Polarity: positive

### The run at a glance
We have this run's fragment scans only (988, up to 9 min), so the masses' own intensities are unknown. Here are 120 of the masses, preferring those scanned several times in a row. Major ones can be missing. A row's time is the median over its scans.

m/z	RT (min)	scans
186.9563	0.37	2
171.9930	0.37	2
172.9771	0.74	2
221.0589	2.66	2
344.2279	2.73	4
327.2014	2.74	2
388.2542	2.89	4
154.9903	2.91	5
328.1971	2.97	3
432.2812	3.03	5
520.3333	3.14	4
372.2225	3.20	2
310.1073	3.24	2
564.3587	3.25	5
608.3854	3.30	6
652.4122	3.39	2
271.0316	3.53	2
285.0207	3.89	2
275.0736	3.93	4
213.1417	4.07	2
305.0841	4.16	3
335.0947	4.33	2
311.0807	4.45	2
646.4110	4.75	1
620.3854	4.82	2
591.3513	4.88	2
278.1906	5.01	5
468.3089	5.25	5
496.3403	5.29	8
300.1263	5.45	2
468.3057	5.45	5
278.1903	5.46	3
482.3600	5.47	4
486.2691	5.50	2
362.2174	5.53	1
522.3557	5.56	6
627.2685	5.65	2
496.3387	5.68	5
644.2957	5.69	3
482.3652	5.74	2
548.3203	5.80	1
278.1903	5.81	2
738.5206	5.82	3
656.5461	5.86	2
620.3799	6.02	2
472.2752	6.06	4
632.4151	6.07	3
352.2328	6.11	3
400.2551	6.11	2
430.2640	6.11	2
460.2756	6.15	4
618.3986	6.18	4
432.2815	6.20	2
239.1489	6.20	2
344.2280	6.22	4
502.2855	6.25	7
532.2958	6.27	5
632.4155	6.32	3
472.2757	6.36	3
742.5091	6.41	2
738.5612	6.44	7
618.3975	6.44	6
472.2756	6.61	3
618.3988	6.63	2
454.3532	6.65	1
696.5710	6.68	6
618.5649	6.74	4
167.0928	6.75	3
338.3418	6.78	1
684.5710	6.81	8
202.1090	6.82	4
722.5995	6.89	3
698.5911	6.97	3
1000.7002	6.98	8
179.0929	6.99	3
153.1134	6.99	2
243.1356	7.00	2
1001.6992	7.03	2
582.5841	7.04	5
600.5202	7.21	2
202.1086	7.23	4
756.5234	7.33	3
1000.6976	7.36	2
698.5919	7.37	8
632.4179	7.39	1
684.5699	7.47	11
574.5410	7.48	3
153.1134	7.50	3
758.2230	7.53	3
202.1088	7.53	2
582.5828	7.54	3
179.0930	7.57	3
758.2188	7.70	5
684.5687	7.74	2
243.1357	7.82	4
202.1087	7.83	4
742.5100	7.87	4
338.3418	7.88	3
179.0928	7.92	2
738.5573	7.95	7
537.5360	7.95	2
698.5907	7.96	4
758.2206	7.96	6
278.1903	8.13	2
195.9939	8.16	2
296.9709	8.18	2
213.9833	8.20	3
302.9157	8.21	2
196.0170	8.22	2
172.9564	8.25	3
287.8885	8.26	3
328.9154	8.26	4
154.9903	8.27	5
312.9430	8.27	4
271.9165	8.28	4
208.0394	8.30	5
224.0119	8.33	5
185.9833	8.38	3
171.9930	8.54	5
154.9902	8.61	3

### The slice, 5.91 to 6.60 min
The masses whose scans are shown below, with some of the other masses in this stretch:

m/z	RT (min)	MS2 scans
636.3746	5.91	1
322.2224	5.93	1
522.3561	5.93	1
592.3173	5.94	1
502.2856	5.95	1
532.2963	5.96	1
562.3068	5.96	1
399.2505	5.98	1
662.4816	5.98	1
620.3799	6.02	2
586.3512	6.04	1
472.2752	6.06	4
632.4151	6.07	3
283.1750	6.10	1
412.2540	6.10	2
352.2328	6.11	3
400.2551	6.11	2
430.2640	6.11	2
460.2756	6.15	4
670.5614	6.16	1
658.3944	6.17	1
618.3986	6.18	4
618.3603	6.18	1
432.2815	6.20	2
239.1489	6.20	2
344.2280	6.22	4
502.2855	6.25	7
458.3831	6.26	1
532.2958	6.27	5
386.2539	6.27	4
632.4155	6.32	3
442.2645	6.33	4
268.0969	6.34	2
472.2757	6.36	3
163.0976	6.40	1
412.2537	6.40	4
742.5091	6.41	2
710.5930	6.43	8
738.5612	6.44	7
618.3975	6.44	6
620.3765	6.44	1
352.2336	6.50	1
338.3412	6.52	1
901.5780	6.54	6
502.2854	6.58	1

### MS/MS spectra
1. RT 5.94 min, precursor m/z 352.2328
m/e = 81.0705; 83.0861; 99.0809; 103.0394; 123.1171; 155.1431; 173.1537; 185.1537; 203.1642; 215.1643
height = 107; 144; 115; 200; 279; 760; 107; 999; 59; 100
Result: Ion C16H34NO7+, likely [M+NH4]+ of C16H30O7; structure open. Confidence 0.99.
Fragment ions:
  215.1643 C12H23O3+
  203.1642 C11H23O3+
  185.1537 C11H21O2+
  173.1537 C10H21O2+
  155.1431 C10H19O+
  123.1171 C9H15+
  103.0394 C4H7O3+
  99.0809 C6H11O+
  83.0861 C6H11+
  81.0705 C6H9+

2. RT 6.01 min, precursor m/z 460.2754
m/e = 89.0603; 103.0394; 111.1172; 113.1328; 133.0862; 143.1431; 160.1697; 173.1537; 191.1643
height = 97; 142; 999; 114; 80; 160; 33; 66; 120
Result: Best ion formula, uncertain: C19H42NO11+. A better scan would help confirm this. Confidence 0.72.
Candidates for C19H38O11 [M+NH4]+, with the chance of each:
  O=COCCOCCOCCOCCOCCOCCOCCOCCOCCO (in silico) (0.10)
  none of these (0.90)
Fragment ions:
  191.1643 C10H23O3+
  173.1537 C10H21O2+
  143.1431 C9H19O+
  133.0862 C6H13O3+
  113.1328 C8H17+
  111.1172 C8H15+
  103.0394 C4H7O3+
  89.0603 C4H9O2+

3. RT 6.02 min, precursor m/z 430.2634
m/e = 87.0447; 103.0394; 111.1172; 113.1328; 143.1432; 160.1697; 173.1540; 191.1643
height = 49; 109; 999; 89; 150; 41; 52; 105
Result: Best ion formula, uncertain: C18H40NO10+. This ion alone may not settle the call. Confidence 0.57.
Fragment ions:
  191.1643 C10H23O3+
  173.1540 C10H21O2+
  160.1697 C9H22NO+
  143.1432 C9H19O+
  113.1328 C8H17+
  111.1172 C8H15+
  103.0394 C4H7O3+
  87.0447 C4H7O2+

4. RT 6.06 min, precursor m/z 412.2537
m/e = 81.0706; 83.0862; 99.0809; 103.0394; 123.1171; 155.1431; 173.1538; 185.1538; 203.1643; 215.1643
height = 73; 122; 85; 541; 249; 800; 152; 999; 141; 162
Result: Ion C18H38NO9+, likely [M+NH4]+ of C18H34O9; structure open. Confidence 0.96.
Fragment ions:
  215.1643 C12H23O3+
  203.1643 C11H23O3+
  185.1538 C11H21O2+
  173.1538 C10H21O2+
  155.1431 C10H19O+
  123.1171 C9H15+
  103.0394 C4H7O3+
  99.0809 C6H11O+
  83.0862 C6H11+
  81.0706 C6H9+

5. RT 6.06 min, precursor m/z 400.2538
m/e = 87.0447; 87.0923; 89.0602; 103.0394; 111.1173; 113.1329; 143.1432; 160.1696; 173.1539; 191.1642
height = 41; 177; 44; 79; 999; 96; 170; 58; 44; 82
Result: Tentative formulas, best first: C17H38NO9+ 0.51. Under C17H38NO9+: fragments: 191.1642 C10H23O3+, 173.1539 C10H21O2+, 160.1696 C9H22NO+, 143.1432 C9H19O+, 113.1329 C8H17+, 111.1173 C8H15+, 103.0394 C4H7O3+, 89.0602 C4H9O2+, 87.0447 C4H7O2+. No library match.

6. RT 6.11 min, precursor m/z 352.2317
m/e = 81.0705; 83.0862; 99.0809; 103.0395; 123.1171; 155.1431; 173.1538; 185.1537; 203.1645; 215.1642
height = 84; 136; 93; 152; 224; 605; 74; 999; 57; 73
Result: Ion C16H34NO7+, likely [M+NH4]+ of C16H30O7; structure open. Confidence 0.99. Class: Carboxylic acids and derivatives.
Fragment ions:
  215.1642 C12H23O3+
  203.1645 C11H23O3+
  185.1537 C11H21O2+
  173.1538 C10H21O2+
  155.1431 C10H19O+
  123.1171 C9H15+
  103.0395 C4H7O3+
  99.0809 C6H11O+
  83.0862 C6H11+
  81.0705 C6H9+

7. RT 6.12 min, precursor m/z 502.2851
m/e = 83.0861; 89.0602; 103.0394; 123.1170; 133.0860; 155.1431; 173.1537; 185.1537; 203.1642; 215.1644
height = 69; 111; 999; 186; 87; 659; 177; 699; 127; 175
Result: Ion C21H44NO12+, likely [M+NH4]+ of C21H40O12; structure open. Confidence 0.88.
Fragment ions:
  215.1644 C12H23O3+
  203.1642 C11H23O3+
  185.1537 C11H21O2+
  173.1537 C10H21O2+
  155.1431 C10H19O+
  133.0860 C6H13O3+
  123.1170 C9H15+
  103.0394 C4H7O3+
  89.0602 C4H9O2+
  83.0861 C6H11+

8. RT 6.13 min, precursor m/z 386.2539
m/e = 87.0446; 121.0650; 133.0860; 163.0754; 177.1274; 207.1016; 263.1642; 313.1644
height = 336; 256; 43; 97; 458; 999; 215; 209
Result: Likely Cc1cc(CCC(=O)OCCOCCOCCO)cc(C(C)(C)C)c1O (C20H32O6, [M+NH4]+). Confidence 0.80.
Candidates for C20H32O6 [M+NH4]+, with the chance of each:
  Cc1cc(CCC(=O)OCCOCCOCCO)cc(C(C)(C)C)c1O (0.80)
  none of these (0.20)
Fragment ions:
  207.1016 C12H15O3+
  177.1274 C12H17O+ from *Cc1cc(C)c(O)c(C(C)(C)C)c1
  163.0754 C10H11O2+
  133.0860 C6H13O3+ from *CCOCCOCCO
  121.0650 C8H9O+
  87.0446 C4H7O2+

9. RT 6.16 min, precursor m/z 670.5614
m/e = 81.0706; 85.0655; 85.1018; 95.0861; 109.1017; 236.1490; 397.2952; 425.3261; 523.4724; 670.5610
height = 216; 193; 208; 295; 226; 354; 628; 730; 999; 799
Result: [M+H]+ of DGTS 29:0, C39H75NO7 (rule-based lipid annotation).
Fragment ions:
  670.5610 precursor
  523.4724 C33H63O4+
  425.3261 C25H45O5+
  397.2952 C23H41O5+
  109.1017 C8H13+
  95.0861 C7H11+
  85.1018 C6H13+
  85.0655 C5H9O+
  81.0706 C6H9+

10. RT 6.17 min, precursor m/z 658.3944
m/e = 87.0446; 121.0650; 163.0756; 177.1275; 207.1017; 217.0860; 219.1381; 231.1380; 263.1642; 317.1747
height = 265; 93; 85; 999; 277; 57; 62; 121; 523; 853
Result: Best ion formula, uncertain: C37H56NO9+. Confidence 0.66.
Fragment ions:
  317.1747 C19H25O4+
  263.1642 C16H23O3+
  231.1380 C15H19O2+
  219.1381 C14H19O2+
  217.0860 C13H13O3+
  207.1017 C12H15O3+
  177.1275 C12H17O+
  163.0756 C10H11O2+
  121.0650 C8H9O+
  87.0446 C4H7O2+

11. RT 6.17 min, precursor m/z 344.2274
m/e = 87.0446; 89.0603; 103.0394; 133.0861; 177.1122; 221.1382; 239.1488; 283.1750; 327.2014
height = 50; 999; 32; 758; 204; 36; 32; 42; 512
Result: [M+NH4]+ of C14H30O8; best candidate, uncertain: heptaethylene glycol, OCCOCCOCCOCCOCCOCCOCCO. Confidence 0.62. Class: Organooxygen compounds.
Candidates for C14H30O8 [M+NH4]+, with the chance of each:
  heptaethylene glycol, OCCOCCOCCOCCOCCOCCOCCO (0.62)
  none of these (0.38)
Fragment ions:
  327.2014 C14H31O8+ (NH3 lost)
  177.1122 C8H17O4+
  133.0861 C6H13O3+
  89.0603 C4H9O2+
  87.0446 C4H7O2+

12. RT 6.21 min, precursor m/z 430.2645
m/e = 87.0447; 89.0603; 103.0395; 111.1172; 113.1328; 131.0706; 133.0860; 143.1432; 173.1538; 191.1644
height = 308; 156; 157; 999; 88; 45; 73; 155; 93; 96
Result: The ion is C18H40NO10+. This ion alone may not settle the call. Confidence 0.92.
Fragment ions:
  191.1644 C10H23O3+
  173.1538 C10H21O2+
  143.1432 C9H19O+
  133.0860 C6H13O3+
  131.0706 C6H11O3+
  113.1328 C8H17+
  111.1172 C8H15+
  103.0395 C4H7O3+
  89.0603 C4H9O2+
  87.0447 C4H7O2+

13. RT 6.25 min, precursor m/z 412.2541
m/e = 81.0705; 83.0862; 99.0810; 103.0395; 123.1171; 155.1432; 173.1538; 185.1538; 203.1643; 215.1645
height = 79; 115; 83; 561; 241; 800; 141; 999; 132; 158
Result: Ion C18H38NO9+, likely [M+NH4]+ of C18H34O9; structure open. Confidence 0.96.
Fragment ions:
  215.1645 C12H23O3+
  203.1643 C11H23O3+
  185.1538 C11H21O2+
  173.1538 C10H21O2+
  155.1432 C10H19O+
  123.1171 C9H15+
  103.0395 C4H7O3+
  99.0810 C6H11O+
  83.0862 C6H11+
  81.0705 C6H9+

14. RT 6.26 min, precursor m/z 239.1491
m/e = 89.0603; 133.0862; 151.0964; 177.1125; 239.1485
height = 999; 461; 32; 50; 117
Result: Likely pentaethylene glycol, OCCOCCOCCOCCOCCO (C10H22O6, [M+H]+). Confidence 0.72.
Candidates for C10H22O6 [M+H]+, with the chance of each:
  pentaethylene glycol, OCCOCCOCCOCCOCCO (0.72)
  none of these (0.28)
Fragment ions:
  239.1485 precursor
  177.1125 C8H17O4+ from *CCOCCOCCOCCO
  133.0862 C6H13O3+ from *CCOCCOCCO
  89.0603 C4H9O2+ from *CCOCCO

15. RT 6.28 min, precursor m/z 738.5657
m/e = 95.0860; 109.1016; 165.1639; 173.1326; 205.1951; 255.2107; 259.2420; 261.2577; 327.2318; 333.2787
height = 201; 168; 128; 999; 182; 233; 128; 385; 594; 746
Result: Ion C46H76NO6+, likely [M+NH4]+ of C46H72O6; structure open. Confidence 0.92.
Candidates for C46H72O6 [M+NH4]+, with the chance of each:
  CC(C)c1ccc2c(c1)CCC1C(C)(C(=O)OCCOCCOCCOC(=O)C3(C)CCCC4(C)C5CCC(C(C)C)CC5CCC34)CCCC21C (in silico) (0.13)
  none of these (0.87)
Fragment ions:
  333.2787 C22H37O2+
  327.2318 C22H31O2+
  261.2577 C19H33+
  259.2420 C19H31+
  255.2107 C19H27+
  205.1951 C15H25+
  173.1326 C13H17+
  165.1639 C12H21+
  109.1016 C8H13+
  95.0860 C7H11+

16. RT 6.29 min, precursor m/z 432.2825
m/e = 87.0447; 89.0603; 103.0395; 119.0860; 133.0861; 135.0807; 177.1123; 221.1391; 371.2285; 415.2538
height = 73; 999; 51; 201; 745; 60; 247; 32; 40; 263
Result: [M+NH4]+ of C18H38O10: Nonaethylene glycol, OCCOCCOCCOCCOCCOCCOCCOCCOCCO, or an isomer much like it. Confidence 0.93. Class: Organooxygen compounds.
Candidates for C18H38O10 [M+NH4]+, with the chance of each:
  Nonaethylene glycol, OCCOCCOCCOCCOCCOCCOCCOCCOCCO (0.44)
  none of these (0.56)
Fragment ions:
  415.2538 C18H39O10+ (NH3 lost)
  177.1123 C8H17O4+
  135.0807 C9H11O+
  133.0861 C6H13O3+
  119.0860 C9H11+
  103.0395 C4H7O3+
  89.0603 C4H9O2+
  87.0447 C4H7O2+

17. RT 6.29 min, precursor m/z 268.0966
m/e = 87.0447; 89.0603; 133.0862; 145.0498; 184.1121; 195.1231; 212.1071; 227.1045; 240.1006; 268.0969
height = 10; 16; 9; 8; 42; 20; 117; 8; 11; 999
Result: The ion is C16H14NO3+. Confidence 0.99.
Fragment ions:
  268.0969 precursor
  212.1071 C14H14NO+ (C2O2 lost)
  184.1121 C13H14N+ (C3O3 lost)
  87.0447 C4H7O2+

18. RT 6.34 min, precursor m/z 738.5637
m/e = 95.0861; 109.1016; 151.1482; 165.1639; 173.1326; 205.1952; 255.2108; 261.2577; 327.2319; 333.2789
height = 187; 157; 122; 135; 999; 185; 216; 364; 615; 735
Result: Ion C46H76NO6+, likely [M+NH4]+ of C46H72O6; structure open. Confidence 0.92.
Candidates for C46H72O6 [M+NH4]+, with the chance of each:
  CC(C)c1ccc2c(c1)CCC1C(C)(C(=O)OCCOCCOCCOC(=O)C3(C)CCCC4(C)C5CCC(C(C)C)CC5CCC34)CCCC21C (in silico) (0.13)
  none of these (0.87)
Fragment ions:
  333.2789 C22H37O2+
  327.2319 C22H31O2+
  261.2577 C19H33+
  255.2108 C19H27+
  205.1952 C15H25+
  173.1326 C13H17+
  165.1639 C12H21+
  151.1482 C11H19+
  109.1016 C8H13+
  95.0861 C7H11+

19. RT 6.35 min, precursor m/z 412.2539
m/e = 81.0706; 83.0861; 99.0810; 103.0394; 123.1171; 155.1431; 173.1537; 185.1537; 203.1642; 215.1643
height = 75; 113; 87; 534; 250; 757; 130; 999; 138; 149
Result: Ion C18H38NO9+, likely [M+NH4]+ of C18H34O9; structure open. Confidence 0.96.
Fragment ions:
  215.1643 C12H23O3+
  203.1642 C11H23O3+
  185.1537 C11H21O2+
  173.1537 C10H21O2+
  155.1431 C10H19O+
  123.1171 C9H15+
  103.0394 C4H7O3+
  99.0810 C6H11O+
  83.0861 C6H11+
  81.0706 C6H9+

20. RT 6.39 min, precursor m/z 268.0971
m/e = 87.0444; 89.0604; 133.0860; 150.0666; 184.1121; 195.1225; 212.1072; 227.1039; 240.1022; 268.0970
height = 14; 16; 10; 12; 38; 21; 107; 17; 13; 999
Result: The ion is C16H14NO3+. Confidence 0.99.
Fragment ions:
  268.0970 precursor
  240.1022 C15H14NO2+ (CO lost)
  212.1072 C14H14NO+ (C2O2 lost)
  184.1121 C13H14N+ (C3O3 lost)
  87.0444 C4H7O2+

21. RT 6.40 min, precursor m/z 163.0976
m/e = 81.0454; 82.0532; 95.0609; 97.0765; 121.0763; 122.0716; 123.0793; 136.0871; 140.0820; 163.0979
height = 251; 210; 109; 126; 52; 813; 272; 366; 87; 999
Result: The ion is C8H11N4+. Confidence 1.00.
Fragment ions:
  163.0979 precursor
  136.0871 C7H10N3+ (HCN lost)
  123.0793 C6H9N3+•
  122.0716 C6H8N3+ (C2H3N lost)
  121.0763 C7H9N2+ (CH2N2 lost)
  97.0765 C5H9N2+ (C3H2N2 lost)
  95.0609 C5H7N2+ (C3H4N2 lost)
  81.0454 C4H5N2+ (C4H6N2 lost)

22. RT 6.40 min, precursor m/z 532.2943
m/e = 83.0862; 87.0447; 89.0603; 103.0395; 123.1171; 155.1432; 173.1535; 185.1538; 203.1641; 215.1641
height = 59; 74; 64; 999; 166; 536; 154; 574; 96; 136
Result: By mass alone: 123.1171 C9H15+, 103.0395 C4H7O3+, 89.0603 C4H9O2+, 87.0447 C4H7O2+, 83.0862 C6H11+. No confident formula. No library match.

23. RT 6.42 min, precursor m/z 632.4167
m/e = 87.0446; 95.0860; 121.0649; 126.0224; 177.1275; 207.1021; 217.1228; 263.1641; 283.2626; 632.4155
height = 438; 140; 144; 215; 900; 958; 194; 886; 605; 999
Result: Best ion formula, uncertain: C36H58NO8+. Confidence 0.74.
Candidates for C36H54O8 [M+NH4]+, with the chance of each:
  Cc1cc(CCC(=O)OCCOCCCCOCCOC(=O)CCc2cc(C)c(O)c(C(C)(C)C)c2)cc(C(C)(C)C)c1O (in silico) (0.16)
  none of these (0.84)
Fragment ions:
  632.4155 precursor
  217.1228 C14H17O2+
  207.1021 C12H15O3+
  177.1275 C12H17O+
  121.0649 C8H9O+
  95.0860 C7H11+
  87.0446 C4H7O2+

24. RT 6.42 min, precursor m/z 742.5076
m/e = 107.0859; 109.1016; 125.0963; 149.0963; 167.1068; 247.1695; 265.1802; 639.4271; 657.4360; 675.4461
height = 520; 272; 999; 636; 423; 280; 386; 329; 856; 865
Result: Likely Nigericin, COC1CC(CC2CCC(C)C(C(C)C(=O)O)O2)OC2(OC(C)(C3CCC(C)(C4OC(C5OC(O)(CO)C(C)CC5C)CC4C)O3)CC2C)C1C or a close isomer (C40H68O11, [M+NH4]+). Confidence 0.90.
Candidates for C40H68O11 [M+NH4]+, with the chance of each:
  Nigericin, COC1CC(CC2CCC(C)C(C(C)C(=O)O)O2)OC2(OC(C)(C3CCC(C)(C4OC(C5OC(O)(CO)C(C)CC5C)CC4C)O3)CC2C)C1C (0.34)
  Abierixin, COC1CC(CC(O)CCC(C)C=C(C)C(=O)O)OC2(OC(C)(C3CCC(C)(C4OC(C5OC(O)(CO)C(C)CC5C)CC4C)O3)CC2C)C1C (0.12)
  CC1CC(C)C(O)(CO)OC1C1CC(C)C(C2(C)CCC(C3(C)CC(C)C4(OC(CC5CCC(C)C(C(C)C(=O)O)O5)CC(CO)C4C)O3)O2)O1 (0.04)
  none of these (0.50)
Fragment ions:
  657.4360 C39H61O8+
  639.4271 C39H59O7+
  265.1802 C16H25O3+
  247.1695 C16H23O2+
  167.1068 C10H15O2+
  149.0963 C10H13O+
  125.0963 C8H13O+
  109.1016 C8H13+
  107.0859 C8H11+

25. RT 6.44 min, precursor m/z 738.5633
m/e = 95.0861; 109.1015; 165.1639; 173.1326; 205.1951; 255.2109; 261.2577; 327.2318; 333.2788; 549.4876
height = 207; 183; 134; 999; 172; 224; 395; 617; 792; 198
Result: Ion C46H76NO6+, likely [M+NH4]+ of C46H72O6; structure open. Confidence 0.92.
Candidates for C46H72O6 [M+NH4]+, with the chance of each:
  CC(C)c1ccc2c(c1)CCC1C(C)(C(=O)OCCOCCOCCOC(=O)C3(C)CCCC4(C)C5CCC(C(C)C)CC5CCC34)CCCC21C (in silico) (0.13)
  none of these (0.87)
Fragment ions:
  549.4876 C35H65O4+
  333.2788 C22H37O2+
  327.2318 C22H31O2+
  261.2577 C19H33+
  255.2109 C19H27+
  205.1951 C15H25+
  173.1326 C13H17+
  165.1639 C12H21+
  109.1015 C8H13+
  95.0861 C7H11+

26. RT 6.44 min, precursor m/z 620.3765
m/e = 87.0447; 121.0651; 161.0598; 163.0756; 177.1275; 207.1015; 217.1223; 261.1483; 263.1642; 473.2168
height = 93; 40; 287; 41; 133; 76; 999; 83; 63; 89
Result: Ion C34H54NO9+, likely [M+NH4]+ of C34H50O9; structure open. Confidence 0.76.
Fragment ions:
  263.1642 C16H23O3+
  217.1223 C14H17O2+
  207.1015 C12H15O3+
  177.1275 C12H17O+
  163.0756 C10H11O2+
  161.0598 C10H9O2+
  121.0651 C8H9O+
  87.0447 C4H7O2+

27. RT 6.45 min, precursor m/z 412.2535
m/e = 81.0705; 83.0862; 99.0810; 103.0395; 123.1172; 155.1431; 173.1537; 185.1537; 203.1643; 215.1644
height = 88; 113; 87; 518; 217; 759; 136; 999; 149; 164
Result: Ion C18H38NO9+, likely [M+NH4]+ of C18H34O9; structure open. Confidence 0.96.
Fragment ions:
  215.1644 C12H23O3+
  203.1643 C11H23O3+
  185.1537 C11H21O2+
  173.1537 C10H21O2+
  155.1431 C10H19O+
  123.1172 C9H15+
  103.0395 C4H7O3+
  99.0810 C6H11O+
  83.0862 C6H11+
  81.0705 C6H9+

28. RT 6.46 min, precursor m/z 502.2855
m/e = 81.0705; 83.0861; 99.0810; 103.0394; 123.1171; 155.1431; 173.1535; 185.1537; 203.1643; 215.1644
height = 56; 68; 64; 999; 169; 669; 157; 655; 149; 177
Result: Ion C21H44NO12+, likely [M+NH4]+ of C21H40O12; structure open. Confidence 0.89.
Fragment ions:
  215.1644 C12H23O3+
  203.1643 C11H23O3+
  185.1537 C11H21O2+
  173.1535 C10H21O2+
  155.1431 C10H19O+
  123.1171 C9H15+
  103.0394 C4H7O3+
  99.0810 C6H11O+
  83.0861 C6H11+
  81.0705 C6H9+

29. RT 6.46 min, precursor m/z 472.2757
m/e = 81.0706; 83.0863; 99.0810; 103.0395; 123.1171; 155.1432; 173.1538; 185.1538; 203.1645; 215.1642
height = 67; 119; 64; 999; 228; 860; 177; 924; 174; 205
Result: Ion C20H42NO11+, likely [M+NH4]+ of C20H38O11; structure open. Confidence 0.86.
Fragment ions:
  215.1642 C12H23O3+
  203.1645 C11H23O3+
  185.1538 C11H21O2+
  173.1538 C10H21O2+
  155.1432 C10H19O+
  123.1171 C9H15+
  103.0395 C4H7O3+
  99.0810 C6H11O+
  83.0863 C6H11+
  81.0706 C6H9+

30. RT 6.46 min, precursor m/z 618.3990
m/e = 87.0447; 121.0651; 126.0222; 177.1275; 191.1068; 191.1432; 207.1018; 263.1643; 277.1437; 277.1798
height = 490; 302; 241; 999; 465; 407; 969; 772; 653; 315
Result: Tentatively Cc1cc(CCC(=O)OCCOCCCOCCOC(=O)CCc2cc(C)c(O)c(C(C)(C)C)c2)cc(C(C)(C)C)c1O or a related isomer (C35H52O8, [M+NH4]+). A better scan would help confirm this. Confidence 0.52.
Fragment ions:
  277.1798 C17H25O3+
  277.1437 C16H21O4+
  263.1643 C16H23O3+
  207.1018 C12H15O3+
  191.1432 C13H19O+
  191.1068 C12H15O2+
  177.1275 C12H17O+
  121.0651 C8H9O+
  87.0447 C4H7O2+

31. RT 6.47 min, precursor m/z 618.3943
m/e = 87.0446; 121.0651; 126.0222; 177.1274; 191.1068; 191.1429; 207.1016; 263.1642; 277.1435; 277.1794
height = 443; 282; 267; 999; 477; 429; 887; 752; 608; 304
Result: By mass alone: 121.0651 C8H9O+, 87.0446 C4H7O2+. No confident formula. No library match.

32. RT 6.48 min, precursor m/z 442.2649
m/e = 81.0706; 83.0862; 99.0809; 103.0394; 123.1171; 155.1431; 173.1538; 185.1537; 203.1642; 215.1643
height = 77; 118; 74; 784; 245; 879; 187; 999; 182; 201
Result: Ion C19H40NO10+, likely [M+NH4]+ of C19H36O10; structure open. Confidence 0.86.
Fragment ions:
  215.1643 C12H23O3+
  203.1642 C11H23O3+
  185.1537 C11H21O2+
  173.1538 C10H21O2+
  155.1431 C10H19O+
  123.1171 C9H15+
  103.0394 C4H7O3+
  99.0809 C6H11O+
  83.0862 C6H11+
  81.0706 C6H9+

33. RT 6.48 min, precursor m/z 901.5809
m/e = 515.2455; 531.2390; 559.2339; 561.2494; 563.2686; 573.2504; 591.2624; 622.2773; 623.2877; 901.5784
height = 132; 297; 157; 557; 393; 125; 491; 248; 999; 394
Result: Ion C56H77N4O6+, likely [M+H]+ of C56H76N4O6; structure open. A better scan would help confirm this. Confidence 0.76.
Fragment ions:
  901.5784 precursor
  623.2877 C36H39N4O6+
  591.2624 C35H35N4O5+
  573.2504 C35H33N4O4+
  563.2686 C34H35N4O4+
  559.2339 C34H31N4O4+

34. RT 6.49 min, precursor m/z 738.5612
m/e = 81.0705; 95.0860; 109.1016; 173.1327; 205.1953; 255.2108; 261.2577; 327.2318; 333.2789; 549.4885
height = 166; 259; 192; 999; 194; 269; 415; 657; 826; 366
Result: By mass alone: 173.1327 C13H17+, 109.1016 C8H13+, 95.0860 C7H11+, 81.0705 C6H9+. No confident formula. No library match.

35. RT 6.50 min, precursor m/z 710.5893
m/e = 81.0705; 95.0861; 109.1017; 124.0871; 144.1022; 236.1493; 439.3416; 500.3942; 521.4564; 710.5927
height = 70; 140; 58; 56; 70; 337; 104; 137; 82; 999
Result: By mass alone: 144.1022 C7H14NO2+, 124.0871 C6H10N3+, 109.1017 C8H13+, 95.0861 C7H11+, 81.0705 C6H9+. No confident formula. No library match.

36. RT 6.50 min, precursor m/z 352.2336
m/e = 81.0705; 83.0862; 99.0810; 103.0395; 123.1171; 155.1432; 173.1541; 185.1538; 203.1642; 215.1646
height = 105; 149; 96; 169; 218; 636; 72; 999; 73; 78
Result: Ion C16H34NO7+, likely [M+NH4]+ of C16H30O7; structure open. Confidence 0.99.
Fragment ions:
  215.1646 C12H23O3+
  203.1642 C11H23O3+
  185.1538 C11H21O2+
  173.1541 C10H21O2+
  155.1432 C10H19O+
  123.1171 C9H15+
  103.0395 C4H7O3+
  99.0810 C6H11O+
  83.0862 C6H11+
  81.0705 C6H9+

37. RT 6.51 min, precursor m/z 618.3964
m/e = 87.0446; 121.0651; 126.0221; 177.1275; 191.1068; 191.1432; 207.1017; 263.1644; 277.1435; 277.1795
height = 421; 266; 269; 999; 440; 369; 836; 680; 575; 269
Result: By mass alone: 121.0651 C8H9O+, 87.0446 C4H7O2+. Tentative formulas, best first: C30H56N3O10+ 0.33. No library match.

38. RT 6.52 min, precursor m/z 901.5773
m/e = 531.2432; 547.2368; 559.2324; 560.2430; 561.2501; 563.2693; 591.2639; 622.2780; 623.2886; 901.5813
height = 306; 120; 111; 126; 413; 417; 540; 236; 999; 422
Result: No confident formula. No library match.

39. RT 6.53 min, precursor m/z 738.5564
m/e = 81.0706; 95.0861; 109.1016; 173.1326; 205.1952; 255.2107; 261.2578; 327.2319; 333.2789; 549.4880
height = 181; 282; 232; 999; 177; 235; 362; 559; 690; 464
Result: By mass alone: 173.1326 C13H17+, 109.1016 C8H13+, 95.0861 C7H11+, 81.0706 C6H9+. Tentative formulas, best first: C39H82NO7P2+ 0.29. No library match.

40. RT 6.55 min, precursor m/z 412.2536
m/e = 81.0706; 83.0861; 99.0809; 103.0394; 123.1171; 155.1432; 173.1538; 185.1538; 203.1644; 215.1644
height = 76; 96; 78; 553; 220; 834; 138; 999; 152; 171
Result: Ion C18H38NO9+, likely [M+NH4]+ of C18H34O9; structure open. Confidence 0.96.
Fragment ions:
  215.1644 C12H23O3+
  203.1644 C11H23O3+
  185.1538 C11H21O2+
  173.1538 C10H21O2+
  155.1432 C10H19O+
  123.1171 C9H15+
  103.0394 C4H7O3+
  99.0809 C6H11O+
  83.0861 C6H11+
  81.0706 C6H9+

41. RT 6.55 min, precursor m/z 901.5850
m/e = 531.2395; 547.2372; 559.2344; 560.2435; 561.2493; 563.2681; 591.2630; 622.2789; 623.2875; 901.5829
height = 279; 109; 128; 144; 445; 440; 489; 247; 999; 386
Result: Ion C56H77N4O6+, likely [M+H]+ of C56H76N4O6; structure open. Confidence 0.84. Class: Tetrapyrroles and derivatives. A better scan would help confirm this.
Fragment ions:
  901.5829 precursor
  623.2875 C36H39N4O6+
  622.2789 C36H38N4O6+•
  591.2630 C35H35N4O5+
  563.2681 C34H35N4O4+
  559.2344 C34H31N4O4+
  547.2372 C33H31N4O4+
  531.2395 C33H31N4O3+

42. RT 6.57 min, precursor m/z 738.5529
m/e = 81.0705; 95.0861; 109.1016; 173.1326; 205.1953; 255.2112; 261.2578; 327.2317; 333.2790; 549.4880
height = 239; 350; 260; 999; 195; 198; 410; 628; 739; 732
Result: By mass alone: 173.1326 C13H17+, 109.1016 C8H13+, 95.0861 C7H11+, 81.0705 C6H9+. No confident formula. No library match.

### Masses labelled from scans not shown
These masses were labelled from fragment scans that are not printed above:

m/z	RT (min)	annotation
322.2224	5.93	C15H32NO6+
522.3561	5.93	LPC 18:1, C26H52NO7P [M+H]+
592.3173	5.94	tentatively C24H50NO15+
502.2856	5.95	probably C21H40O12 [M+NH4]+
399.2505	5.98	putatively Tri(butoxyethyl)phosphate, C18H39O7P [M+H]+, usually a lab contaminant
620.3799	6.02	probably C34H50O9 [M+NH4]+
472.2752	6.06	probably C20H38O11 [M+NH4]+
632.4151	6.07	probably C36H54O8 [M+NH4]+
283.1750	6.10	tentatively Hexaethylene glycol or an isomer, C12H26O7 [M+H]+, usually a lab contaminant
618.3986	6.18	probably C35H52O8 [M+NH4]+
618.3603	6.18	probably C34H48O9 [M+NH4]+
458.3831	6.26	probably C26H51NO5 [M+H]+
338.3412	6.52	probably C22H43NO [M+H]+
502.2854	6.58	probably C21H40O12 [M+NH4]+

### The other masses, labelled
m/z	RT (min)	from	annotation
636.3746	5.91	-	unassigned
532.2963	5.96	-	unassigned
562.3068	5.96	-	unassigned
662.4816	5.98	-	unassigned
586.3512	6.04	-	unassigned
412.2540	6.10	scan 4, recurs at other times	probably C18H34O9 [M+NH4]+ (perhaps background, or a peak's tail)
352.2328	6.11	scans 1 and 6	probably C16H30O7 [M+NH4]+
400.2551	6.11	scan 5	unassigned
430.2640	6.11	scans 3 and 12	tentatively C18H40NO10+
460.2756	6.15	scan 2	tentatively C19H42NO11+
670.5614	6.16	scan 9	DGTS 29:0, C39H75NO7 [M+H]+
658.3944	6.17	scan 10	tentatively C37H56NO9+
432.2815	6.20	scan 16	Nonaethylene glycol or an isomer, C18H38O10 [M+NH4]+, usually a lab contaminant
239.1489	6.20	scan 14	likely pentaethylene glycol, C10H22O6 [M+H]+, usually a lab contaminant
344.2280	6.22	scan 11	tentatively heptaethylene glycol, C14H30O8 [M+NH4]+, usually a lab contaminant
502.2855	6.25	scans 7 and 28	probably C21H40O12 [M+NH4]+
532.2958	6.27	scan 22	unassigned
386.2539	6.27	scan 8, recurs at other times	likely Cc1cc(CCC(=O)OCCOCCOCCO)cc(C(C)(C)C)c1O, C20H32O6 [M+NH4]+, usually a lab contaminant (perhaps background, or a peak's tail)
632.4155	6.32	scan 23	tentatively C36H58NO8+
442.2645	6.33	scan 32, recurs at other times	probably C19H36O10 [M+NH4]+ (perhaps background, or a peak's tail)
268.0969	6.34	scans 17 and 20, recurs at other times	C16H14NO3+ (perhaps background, or a peak's tail)
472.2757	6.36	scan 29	probably C20H38O11 [M+NH4]+
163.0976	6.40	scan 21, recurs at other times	C8H11N4+ (perhaps background, or a peak's tail)
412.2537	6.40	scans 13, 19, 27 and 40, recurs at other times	probably C18H34O9 [M+NH4]+ (perhaps background, or a peak's tail)
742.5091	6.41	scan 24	likely Nigericin or an isomer, C40H68O11 [M+NH4]+
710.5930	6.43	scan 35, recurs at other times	unassigned (perhaps background, or a peak's tail)
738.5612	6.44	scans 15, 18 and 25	probably C46H72O6 [M+NH4]+
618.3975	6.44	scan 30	tentatively Cc1cc(CCC(=O)OCCOCCCOCCOC(=O)CCc2cc(C)c(O)c(C(C)(C)C)c2)cc(C(C)(C)C)c1O or an isomer, C35H52O8 [M+NH4]+, usually a lab contaminant
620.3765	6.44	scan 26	probably C34H50O9 [M+NH4]+
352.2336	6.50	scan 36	probably C16H30O7 [M+NH4]+
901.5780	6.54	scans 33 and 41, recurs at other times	probably C56H76N4O6 [M+H]+ (perhaps background, or a peak's tail)